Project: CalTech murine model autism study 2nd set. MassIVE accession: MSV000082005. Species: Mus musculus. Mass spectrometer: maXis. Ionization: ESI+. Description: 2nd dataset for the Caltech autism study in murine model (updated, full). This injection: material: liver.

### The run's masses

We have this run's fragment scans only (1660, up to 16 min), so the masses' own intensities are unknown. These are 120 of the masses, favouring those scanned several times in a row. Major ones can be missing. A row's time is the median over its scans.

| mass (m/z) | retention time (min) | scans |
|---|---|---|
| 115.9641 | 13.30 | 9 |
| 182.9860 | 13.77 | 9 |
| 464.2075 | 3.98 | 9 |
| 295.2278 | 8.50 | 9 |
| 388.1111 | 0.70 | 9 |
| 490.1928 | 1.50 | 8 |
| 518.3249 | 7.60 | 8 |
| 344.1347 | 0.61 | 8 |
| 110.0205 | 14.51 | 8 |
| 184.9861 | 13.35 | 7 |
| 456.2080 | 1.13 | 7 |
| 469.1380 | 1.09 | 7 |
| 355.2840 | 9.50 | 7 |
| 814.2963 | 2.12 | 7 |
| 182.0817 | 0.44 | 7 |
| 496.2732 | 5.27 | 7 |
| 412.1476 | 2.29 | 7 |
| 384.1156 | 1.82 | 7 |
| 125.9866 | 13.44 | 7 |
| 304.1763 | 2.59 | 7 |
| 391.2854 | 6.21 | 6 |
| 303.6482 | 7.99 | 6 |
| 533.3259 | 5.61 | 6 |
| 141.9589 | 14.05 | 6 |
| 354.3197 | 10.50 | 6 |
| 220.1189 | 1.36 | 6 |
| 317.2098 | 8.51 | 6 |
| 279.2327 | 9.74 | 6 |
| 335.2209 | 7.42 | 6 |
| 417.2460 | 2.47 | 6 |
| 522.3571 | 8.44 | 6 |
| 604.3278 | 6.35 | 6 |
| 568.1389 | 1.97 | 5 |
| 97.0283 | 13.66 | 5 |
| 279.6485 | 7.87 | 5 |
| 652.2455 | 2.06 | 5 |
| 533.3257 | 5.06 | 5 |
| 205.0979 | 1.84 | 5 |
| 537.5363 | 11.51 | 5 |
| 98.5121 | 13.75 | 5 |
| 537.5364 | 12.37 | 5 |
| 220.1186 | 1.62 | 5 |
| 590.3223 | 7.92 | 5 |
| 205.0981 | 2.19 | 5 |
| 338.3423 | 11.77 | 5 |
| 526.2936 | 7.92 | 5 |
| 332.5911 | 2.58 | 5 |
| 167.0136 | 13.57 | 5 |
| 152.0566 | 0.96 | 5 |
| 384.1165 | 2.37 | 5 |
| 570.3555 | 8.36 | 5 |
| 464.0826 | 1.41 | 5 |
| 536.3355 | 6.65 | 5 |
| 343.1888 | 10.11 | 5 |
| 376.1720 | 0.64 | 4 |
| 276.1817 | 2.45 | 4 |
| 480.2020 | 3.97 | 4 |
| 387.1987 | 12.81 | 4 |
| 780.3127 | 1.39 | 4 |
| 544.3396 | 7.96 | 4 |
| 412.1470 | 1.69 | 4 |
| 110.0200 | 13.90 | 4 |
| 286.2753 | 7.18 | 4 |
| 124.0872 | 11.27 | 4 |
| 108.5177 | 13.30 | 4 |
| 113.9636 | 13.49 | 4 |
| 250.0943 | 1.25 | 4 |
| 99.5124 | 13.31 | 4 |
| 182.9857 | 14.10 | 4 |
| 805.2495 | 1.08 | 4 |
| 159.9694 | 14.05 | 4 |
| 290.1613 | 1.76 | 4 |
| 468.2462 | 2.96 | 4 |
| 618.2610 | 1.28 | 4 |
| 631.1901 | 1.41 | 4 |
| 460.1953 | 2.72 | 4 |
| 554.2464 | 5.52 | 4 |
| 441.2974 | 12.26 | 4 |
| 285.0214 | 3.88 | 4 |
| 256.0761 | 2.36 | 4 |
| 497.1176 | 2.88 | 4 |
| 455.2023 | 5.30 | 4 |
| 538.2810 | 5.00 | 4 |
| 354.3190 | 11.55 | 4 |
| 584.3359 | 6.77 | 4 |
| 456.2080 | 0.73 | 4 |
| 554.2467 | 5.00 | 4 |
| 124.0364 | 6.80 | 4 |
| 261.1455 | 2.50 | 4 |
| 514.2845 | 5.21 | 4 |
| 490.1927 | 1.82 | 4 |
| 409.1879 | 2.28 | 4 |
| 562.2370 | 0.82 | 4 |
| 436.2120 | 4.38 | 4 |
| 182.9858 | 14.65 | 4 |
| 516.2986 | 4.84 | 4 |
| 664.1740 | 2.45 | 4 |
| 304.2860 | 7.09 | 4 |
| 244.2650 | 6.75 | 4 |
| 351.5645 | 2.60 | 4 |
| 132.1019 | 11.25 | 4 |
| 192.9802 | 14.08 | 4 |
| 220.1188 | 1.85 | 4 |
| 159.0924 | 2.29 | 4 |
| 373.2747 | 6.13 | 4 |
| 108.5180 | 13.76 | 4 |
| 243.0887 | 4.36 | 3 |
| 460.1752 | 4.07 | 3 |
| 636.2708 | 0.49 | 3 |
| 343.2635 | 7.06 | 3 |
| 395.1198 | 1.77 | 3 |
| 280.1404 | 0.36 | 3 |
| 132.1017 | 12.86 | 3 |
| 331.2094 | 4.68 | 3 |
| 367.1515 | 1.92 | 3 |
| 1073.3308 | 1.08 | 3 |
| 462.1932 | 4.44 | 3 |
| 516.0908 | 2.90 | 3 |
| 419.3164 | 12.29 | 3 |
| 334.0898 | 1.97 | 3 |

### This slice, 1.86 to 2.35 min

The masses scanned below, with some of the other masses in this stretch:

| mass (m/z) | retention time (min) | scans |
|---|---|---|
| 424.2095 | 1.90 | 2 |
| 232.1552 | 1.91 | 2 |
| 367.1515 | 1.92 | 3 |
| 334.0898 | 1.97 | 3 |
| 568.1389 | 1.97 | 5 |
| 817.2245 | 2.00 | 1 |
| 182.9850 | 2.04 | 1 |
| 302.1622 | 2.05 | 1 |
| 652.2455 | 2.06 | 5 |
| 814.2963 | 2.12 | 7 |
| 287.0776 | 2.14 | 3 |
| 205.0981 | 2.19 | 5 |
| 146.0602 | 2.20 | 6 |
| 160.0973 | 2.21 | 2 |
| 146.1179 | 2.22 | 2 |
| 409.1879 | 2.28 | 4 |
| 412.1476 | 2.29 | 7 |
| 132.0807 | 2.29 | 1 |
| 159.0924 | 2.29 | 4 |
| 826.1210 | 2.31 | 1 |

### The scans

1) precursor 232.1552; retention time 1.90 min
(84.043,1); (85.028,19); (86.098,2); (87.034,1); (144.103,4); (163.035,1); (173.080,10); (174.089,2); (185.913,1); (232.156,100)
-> Level 3: CAR 4:0 | C11H21NO4 | [M+H]+.
Peak formulas, by exact mass: 85.028 C4H5O2+; 144.103 C7H14NO2+; 173.080 C8H13O4+; 232.156 C11H22NO4+ (precursor)

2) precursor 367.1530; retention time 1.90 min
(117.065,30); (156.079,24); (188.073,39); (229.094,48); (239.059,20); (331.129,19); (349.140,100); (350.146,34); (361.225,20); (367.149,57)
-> C17H23N2O7+; most likely C17H22N2O7 as [M+H]+. No structure assigned. A better scan would help confirm this. Confidence 0.75.
Peak formulas, by exact mass: 117.065 C4H9N2O2+; 188.073 C11H10NO2+; 229.094 C10H15NO5+•; 239.059 C14H9NO3+•; 331.129 C17H19N2O5+; 349.140 C17H21N2O6+; 367.149 C17H23N2O7+ (precursor)

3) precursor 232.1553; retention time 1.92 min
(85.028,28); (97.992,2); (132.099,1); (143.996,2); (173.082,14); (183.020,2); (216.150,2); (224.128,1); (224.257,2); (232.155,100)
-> Composition C11H22NO4+; not identified further. Confidence 0.99.
Peak formulas, by exact mass: 85.028 C4H5O2+; 173.082 C8H13O4+; 232.155 C11H22NO4+ (precursor)

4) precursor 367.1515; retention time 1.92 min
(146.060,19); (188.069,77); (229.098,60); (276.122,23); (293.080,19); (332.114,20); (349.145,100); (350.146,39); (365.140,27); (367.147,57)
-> Precursor loses H2O + NH3 to 332.114. No confident formula. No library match.

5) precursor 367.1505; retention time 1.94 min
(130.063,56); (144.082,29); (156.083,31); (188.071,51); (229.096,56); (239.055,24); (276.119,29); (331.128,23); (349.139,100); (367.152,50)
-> Tentative composition C17H23N2O7+. Confidence 0.59.
Ranked candidates for C17H22N2O7 [M+H]+: O=C(O)C(Cc1c[nH]c2ccccc12)NCC(=O)C(O)C(O)C(O)CO: 0.14; NC(Cc1c[nH]c2ccccc12)C(=O)C(O)C(=O)C(O)C(O)C(O)CO: 0.09; N-(1-Deoxy-1-fructosyl)tryptophan, O=C(O)C(Cc1c[nH]c2ccccc12)NCC1(O)OC(CO)C(O)C1O: 0.08; O=C(O)C(Cc1c[nH]c2ccccc12)NCC1(O)OCC(O)C(O)C1O: 0.04; O=C(O)C(Cc1c[nH]c2ccccc12)NC1(CO)OC(CO)C(O)C1O: 0.04; not listed: 0.61
Peak formulas, by exact mass: 144.082 C10H10N+; 188.071 C11H10NO2+; 229.096 C13H13N2O2+; 239.055 C11H11O6+; 331.128 C17H19N2O5+; 349.139 C17H21N2O6+; 367.152 C17H23N2O7+ (precursor)

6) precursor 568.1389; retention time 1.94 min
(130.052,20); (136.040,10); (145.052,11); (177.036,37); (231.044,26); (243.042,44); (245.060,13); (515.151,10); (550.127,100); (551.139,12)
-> Precursor loses H2O to 550.127. Candidate ion formulas, none certain: C21H25F3N3O12+, score 0.16; C27H26N3O9S+, score 0.09. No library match.

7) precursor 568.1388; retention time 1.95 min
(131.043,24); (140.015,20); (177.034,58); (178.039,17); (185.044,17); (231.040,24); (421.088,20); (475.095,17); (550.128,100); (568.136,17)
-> Precursor loses H2O to 550.128. Candidate ion formulas, none certain: C24H24F2N3O11+, score 0.20; C21H25F3N3O12+, score 0.18. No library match.

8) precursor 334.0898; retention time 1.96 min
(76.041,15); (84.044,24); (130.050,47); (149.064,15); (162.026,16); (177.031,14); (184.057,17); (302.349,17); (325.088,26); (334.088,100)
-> Fragments with one fitting formula: 130.050 C5H8NO3+. No confident formula. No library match.

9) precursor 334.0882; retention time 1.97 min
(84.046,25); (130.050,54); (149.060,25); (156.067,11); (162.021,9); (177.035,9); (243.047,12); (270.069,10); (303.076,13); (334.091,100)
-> Fragments with one fitting formula: 130.050 C5H8NO3+, 84.046 C4H6NO+. Often a marker: 84.046 (glutamate or glutamine fragment); isomers are possible. No confident formula. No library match.

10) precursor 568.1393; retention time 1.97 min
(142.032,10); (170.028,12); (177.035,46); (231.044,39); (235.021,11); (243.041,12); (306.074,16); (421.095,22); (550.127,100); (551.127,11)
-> Precursor loses H2O to 550.127. No confident formula. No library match.

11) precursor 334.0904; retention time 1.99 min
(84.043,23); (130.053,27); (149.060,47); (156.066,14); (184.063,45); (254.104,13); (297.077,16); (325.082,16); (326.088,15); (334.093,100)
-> No confident formula. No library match.

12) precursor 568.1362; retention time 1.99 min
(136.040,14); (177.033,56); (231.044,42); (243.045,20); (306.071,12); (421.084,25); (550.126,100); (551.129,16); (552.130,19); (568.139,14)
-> Precursor loses H2O to 550.126. Candidate ion formulas, none certain: C30H22N3O9+, score 0.25. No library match.

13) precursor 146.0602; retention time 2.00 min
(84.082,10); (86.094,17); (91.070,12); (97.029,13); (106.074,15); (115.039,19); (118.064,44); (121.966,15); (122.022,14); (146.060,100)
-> Composition C9H8NO+; not identified further. May be an in-source fragment.

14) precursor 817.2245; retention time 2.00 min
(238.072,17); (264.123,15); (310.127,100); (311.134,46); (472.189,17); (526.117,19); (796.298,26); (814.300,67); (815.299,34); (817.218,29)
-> No confident formula. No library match.

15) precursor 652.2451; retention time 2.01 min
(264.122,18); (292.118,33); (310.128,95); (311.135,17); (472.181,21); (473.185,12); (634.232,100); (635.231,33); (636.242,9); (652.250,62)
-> C27H42NO17+; most likely C27H41NO17 as [M+H]+. No structure assigned. Confidence 0.90.
Peak formulas, by exact mass: 292.118 C15H18NO5+; 310.128 C15H20NO6+; 311.135 C12H23O9+; 472.181 C21H30NO11+; 634.232 C27H40NO16+; 652.250 C27H42NO17+ (precursor)

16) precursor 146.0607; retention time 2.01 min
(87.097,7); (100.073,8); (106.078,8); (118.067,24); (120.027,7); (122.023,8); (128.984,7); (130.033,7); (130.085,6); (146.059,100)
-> Tentative composition C9H8NO+.

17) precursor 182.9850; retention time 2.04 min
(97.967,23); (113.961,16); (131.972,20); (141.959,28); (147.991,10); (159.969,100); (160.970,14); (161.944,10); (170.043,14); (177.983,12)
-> Reads as inorganic or metal-containing ion. Confidence 0.80.

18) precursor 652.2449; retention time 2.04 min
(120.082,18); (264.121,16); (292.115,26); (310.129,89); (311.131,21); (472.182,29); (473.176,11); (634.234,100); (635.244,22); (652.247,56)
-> C27H42NO17+; most likely C27H41NO17 as [M+H]+. No structure assigned. Confidence 0.94.
Peak formulas, by exact mass: 120.082 C8H10N+; 292.115 C22H14N+; 310.129 C15H20NO6+; 472.182 C21H30NO11+; 634.234 C27H40NO16+; 635.244 C27H41NO16+•; 652.247 C27H42NO17+ (precursor)

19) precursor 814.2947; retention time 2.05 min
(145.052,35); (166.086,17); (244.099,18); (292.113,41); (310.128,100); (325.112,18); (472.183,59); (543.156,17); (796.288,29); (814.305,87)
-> Precursor loses H2O to 796.288. No confident formula. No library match.

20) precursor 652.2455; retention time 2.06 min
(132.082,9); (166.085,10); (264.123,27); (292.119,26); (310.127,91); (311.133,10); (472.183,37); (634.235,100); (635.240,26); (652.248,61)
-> C27H42NO17+; most likely C27H41NO17 as [M+H]+. No structure assigned. Confidence 0.93.
Peak formulas, by exact mass: 132.082 C9H10N+; 264.123 C14H18NO4+; 292.119 C15H18NO5+; 472.183 C21H30NO11+; 634.235 C27H40NO16+; 652.248 C27H42NO17+ (precursor)

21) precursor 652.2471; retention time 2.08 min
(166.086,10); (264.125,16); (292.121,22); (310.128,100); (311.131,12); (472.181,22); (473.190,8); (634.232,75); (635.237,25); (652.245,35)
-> C27H42NO17+; most likely C27H41NO17 as [M+H]+. No structure assigned. Confidence 0.93.
Peak formulas, by exact mass: 166.086 C9H12NO2+; 264.125 C14H18NO4+; 310.128 C15H20NO6+; 472.181 C21H30NO11+; 473.190 C18H33O14+; 634.232 C27H40NO16+; 652.245 C27H42NO17+ (precursor)

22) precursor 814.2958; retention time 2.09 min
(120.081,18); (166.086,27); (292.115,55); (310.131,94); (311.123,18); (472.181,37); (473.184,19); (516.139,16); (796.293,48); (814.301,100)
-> Fragments with one fitting formula: 120.081 C8H10N+. Often a marker: 120.081 (phenylalanine immonium); isomers are possible. No confident formula. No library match.

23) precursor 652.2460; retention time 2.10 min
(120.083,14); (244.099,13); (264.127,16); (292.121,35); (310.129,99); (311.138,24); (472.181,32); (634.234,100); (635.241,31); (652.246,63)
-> C27H42NO17+; most likely C27H41NO17 as [M+H]+. No structure assigned. Confidence 0.95.
Peak formulas, by exact mass: 244.099 C14H14NO3+; 310.129 C15H20NO6+; 311.138 C15H21NO6+•; 472.181 C21H30NO11+; 634.234 C27H40NO16+; 635.241 C27H41NO16+•; 652.246 C27H42NO17+ (precursor)

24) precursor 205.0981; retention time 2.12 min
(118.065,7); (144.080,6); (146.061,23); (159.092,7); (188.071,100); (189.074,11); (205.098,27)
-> [M+H]+ of Tryptophan (C11H12N2O2); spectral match. NC(Cc1c[nH]c2ccccc12)C(=O)O The spectrum does not separate it from O=C(O)CNCc1c[nH]c2ccccc12.
Peak formulas, by exact mass: 118.065 C8H8N+; 144.080 C10H10N+; 146.061 C9H8NO+; 159.092 C10H11N2+; 188.071 C11H10NO2+; 205.098 C11H13N2O2+ (precursor)

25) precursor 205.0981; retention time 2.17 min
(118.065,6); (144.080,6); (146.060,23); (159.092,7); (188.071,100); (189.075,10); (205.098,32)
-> [M+H]+ of Tryptophan (C11H12N2O2); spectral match. C(N)(Cc1c[nH]c2ccccc12)C(=O)O Alternative with the same formula: O=C(O)CNCc1c[nH]c2ccccc12.
Peak formulas, by exact mass: 118.065 C8H8N+; 144.080 C10H10N+; 146.060 C9H8NO+; 159.092 C10H11N2+; 188.071 C11H10NO2+; 205.098 C11H13N2O2+ (precursor)

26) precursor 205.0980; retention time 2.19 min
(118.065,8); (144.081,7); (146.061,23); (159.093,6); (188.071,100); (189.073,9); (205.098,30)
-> Neutral formula C11H12N2O2 ([M+H]+); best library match Tryptophan, SMILES NC(Cc1c[nH]c2ccccc12)C(=O)O. The isomer O=C(O)CNCc1c[nH]c2ccccc12 fits about as well.
Peak formulas, by exact mass: 118.065 C8H8N+; 144.081 C10H10N+; 146.061 C9H8NO+; 159.093 C10H11N2+; 188.071 C11H10NO2+; 205.098 C11H13N2O2+ (precursor)

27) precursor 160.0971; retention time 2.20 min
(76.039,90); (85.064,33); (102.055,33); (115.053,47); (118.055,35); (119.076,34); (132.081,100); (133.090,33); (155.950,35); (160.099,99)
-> C7H14NO3+; most likely C7H13NO3 as [M+H]+. No structure assigned.

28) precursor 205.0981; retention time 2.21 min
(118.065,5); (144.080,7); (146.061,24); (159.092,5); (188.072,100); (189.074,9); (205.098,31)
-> [M+H]+ of Tryptophan (C11H12N2O2); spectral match. c1cccc2[nH]cc(CC(N)C(=O)O)c12 Ambiguous: O=C(O)CNCc1c[nH]c2ccccc12 fits too.
Peak formulas, by exact mass: 118.065 C8H8N+; 146.061 C9H8NO+; 159.092 C10H11N2+; 188.072 C11H10NO2+; 205.098 C11H13N2O2+ (precursor)

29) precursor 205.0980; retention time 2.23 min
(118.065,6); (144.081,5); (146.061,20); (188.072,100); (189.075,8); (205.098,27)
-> C11H12N2O2, seen as [M+H]+. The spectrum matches Tryptophan, NC(Cc1c[nH]c2ccccc12)C(=O)O (MSI level 2). The isomer O=C(O)CNCc1c[nH]c2ccccc12 fits about as well.
Peak formulas, by exact mass: 118.065 C8H8N+; 144.081 C10H10N+; 146.061 C9H8NO+; 188.072 C11H10NO2+; 205.098 C11H13N2O2+ (precursor)

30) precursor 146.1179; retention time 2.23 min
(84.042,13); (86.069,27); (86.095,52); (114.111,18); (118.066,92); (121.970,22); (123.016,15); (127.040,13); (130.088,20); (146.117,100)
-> Composition C7H16NO2+; not identified further.

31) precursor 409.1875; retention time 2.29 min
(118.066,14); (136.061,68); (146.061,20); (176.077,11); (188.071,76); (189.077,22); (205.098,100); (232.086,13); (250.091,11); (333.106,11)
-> Composition C22H25N4O4+; not identified further. Confidence 1.00.
Peak formulas, by exact mass: 118.066 C8H8N+; 136.061 C4H10NO4+; 146.061 C9H8NO+; 188.071 C11H10NO2+; 205.098 C11H13N2O2+; 232.086 C15H10N3+

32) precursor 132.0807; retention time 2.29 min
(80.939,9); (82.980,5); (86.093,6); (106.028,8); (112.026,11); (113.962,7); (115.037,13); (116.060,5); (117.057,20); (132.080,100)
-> Composition C9H10N+; not identified further.

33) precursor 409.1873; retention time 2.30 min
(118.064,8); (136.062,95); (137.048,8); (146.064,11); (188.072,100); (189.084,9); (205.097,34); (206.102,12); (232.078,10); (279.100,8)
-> Tentative composition C22H25N4O4+. Confidence 0.64.
Peak formulas, by exact mass: 136.062 C4H10NO4+; 188.072 C11H10NO2+; 205.097 C11H13N2O2+

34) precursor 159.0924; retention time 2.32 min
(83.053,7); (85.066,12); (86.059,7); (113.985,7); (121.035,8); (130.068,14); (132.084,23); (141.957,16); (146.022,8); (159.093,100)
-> Composition C10H11N2+; not identified further. A better scan would help confirm this.

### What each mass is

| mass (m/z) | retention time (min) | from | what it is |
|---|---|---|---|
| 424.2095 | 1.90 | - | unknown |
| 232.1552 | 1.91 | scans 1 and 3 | CAR 4:0, C11H21NO4 [M+H]+ |
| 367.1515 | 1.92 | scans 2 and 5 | probably C17H22N2O7 [M+H]+ |
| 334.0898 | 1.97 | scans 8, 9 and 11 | unknown |
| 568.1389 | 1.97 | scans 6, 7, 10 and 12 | unknown |
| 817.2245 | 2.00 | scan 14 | unknown |
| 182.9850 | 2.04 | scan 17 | probably an inorganic or metal-containing ion |
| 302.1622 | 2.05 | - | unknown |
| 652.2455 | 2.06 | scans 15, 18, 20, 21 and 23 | probably C27H41NO17 [M+H]+ |
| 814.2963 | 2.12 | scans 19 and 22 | unknown |
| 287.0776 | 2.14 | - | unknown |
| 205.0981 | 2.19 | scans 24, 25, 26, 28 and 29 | putatively Tryptophan or an isomer, C11H12N2O2 [M+H]+ |
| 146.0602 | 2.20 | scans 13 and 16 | probably C9H8NO+ |
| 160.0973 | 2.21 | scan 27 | probably C7H13NO3 [M+H]+ |
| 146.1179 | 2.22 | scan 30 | probably C7H16NO2+ |
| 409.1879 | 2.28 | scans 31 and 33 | C22H25N4O4+ |
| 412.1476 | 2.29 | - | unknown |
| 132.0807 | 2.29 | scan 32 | probably C9H10N+ |
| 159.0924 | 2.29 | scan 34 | probably C10H11N2+ |
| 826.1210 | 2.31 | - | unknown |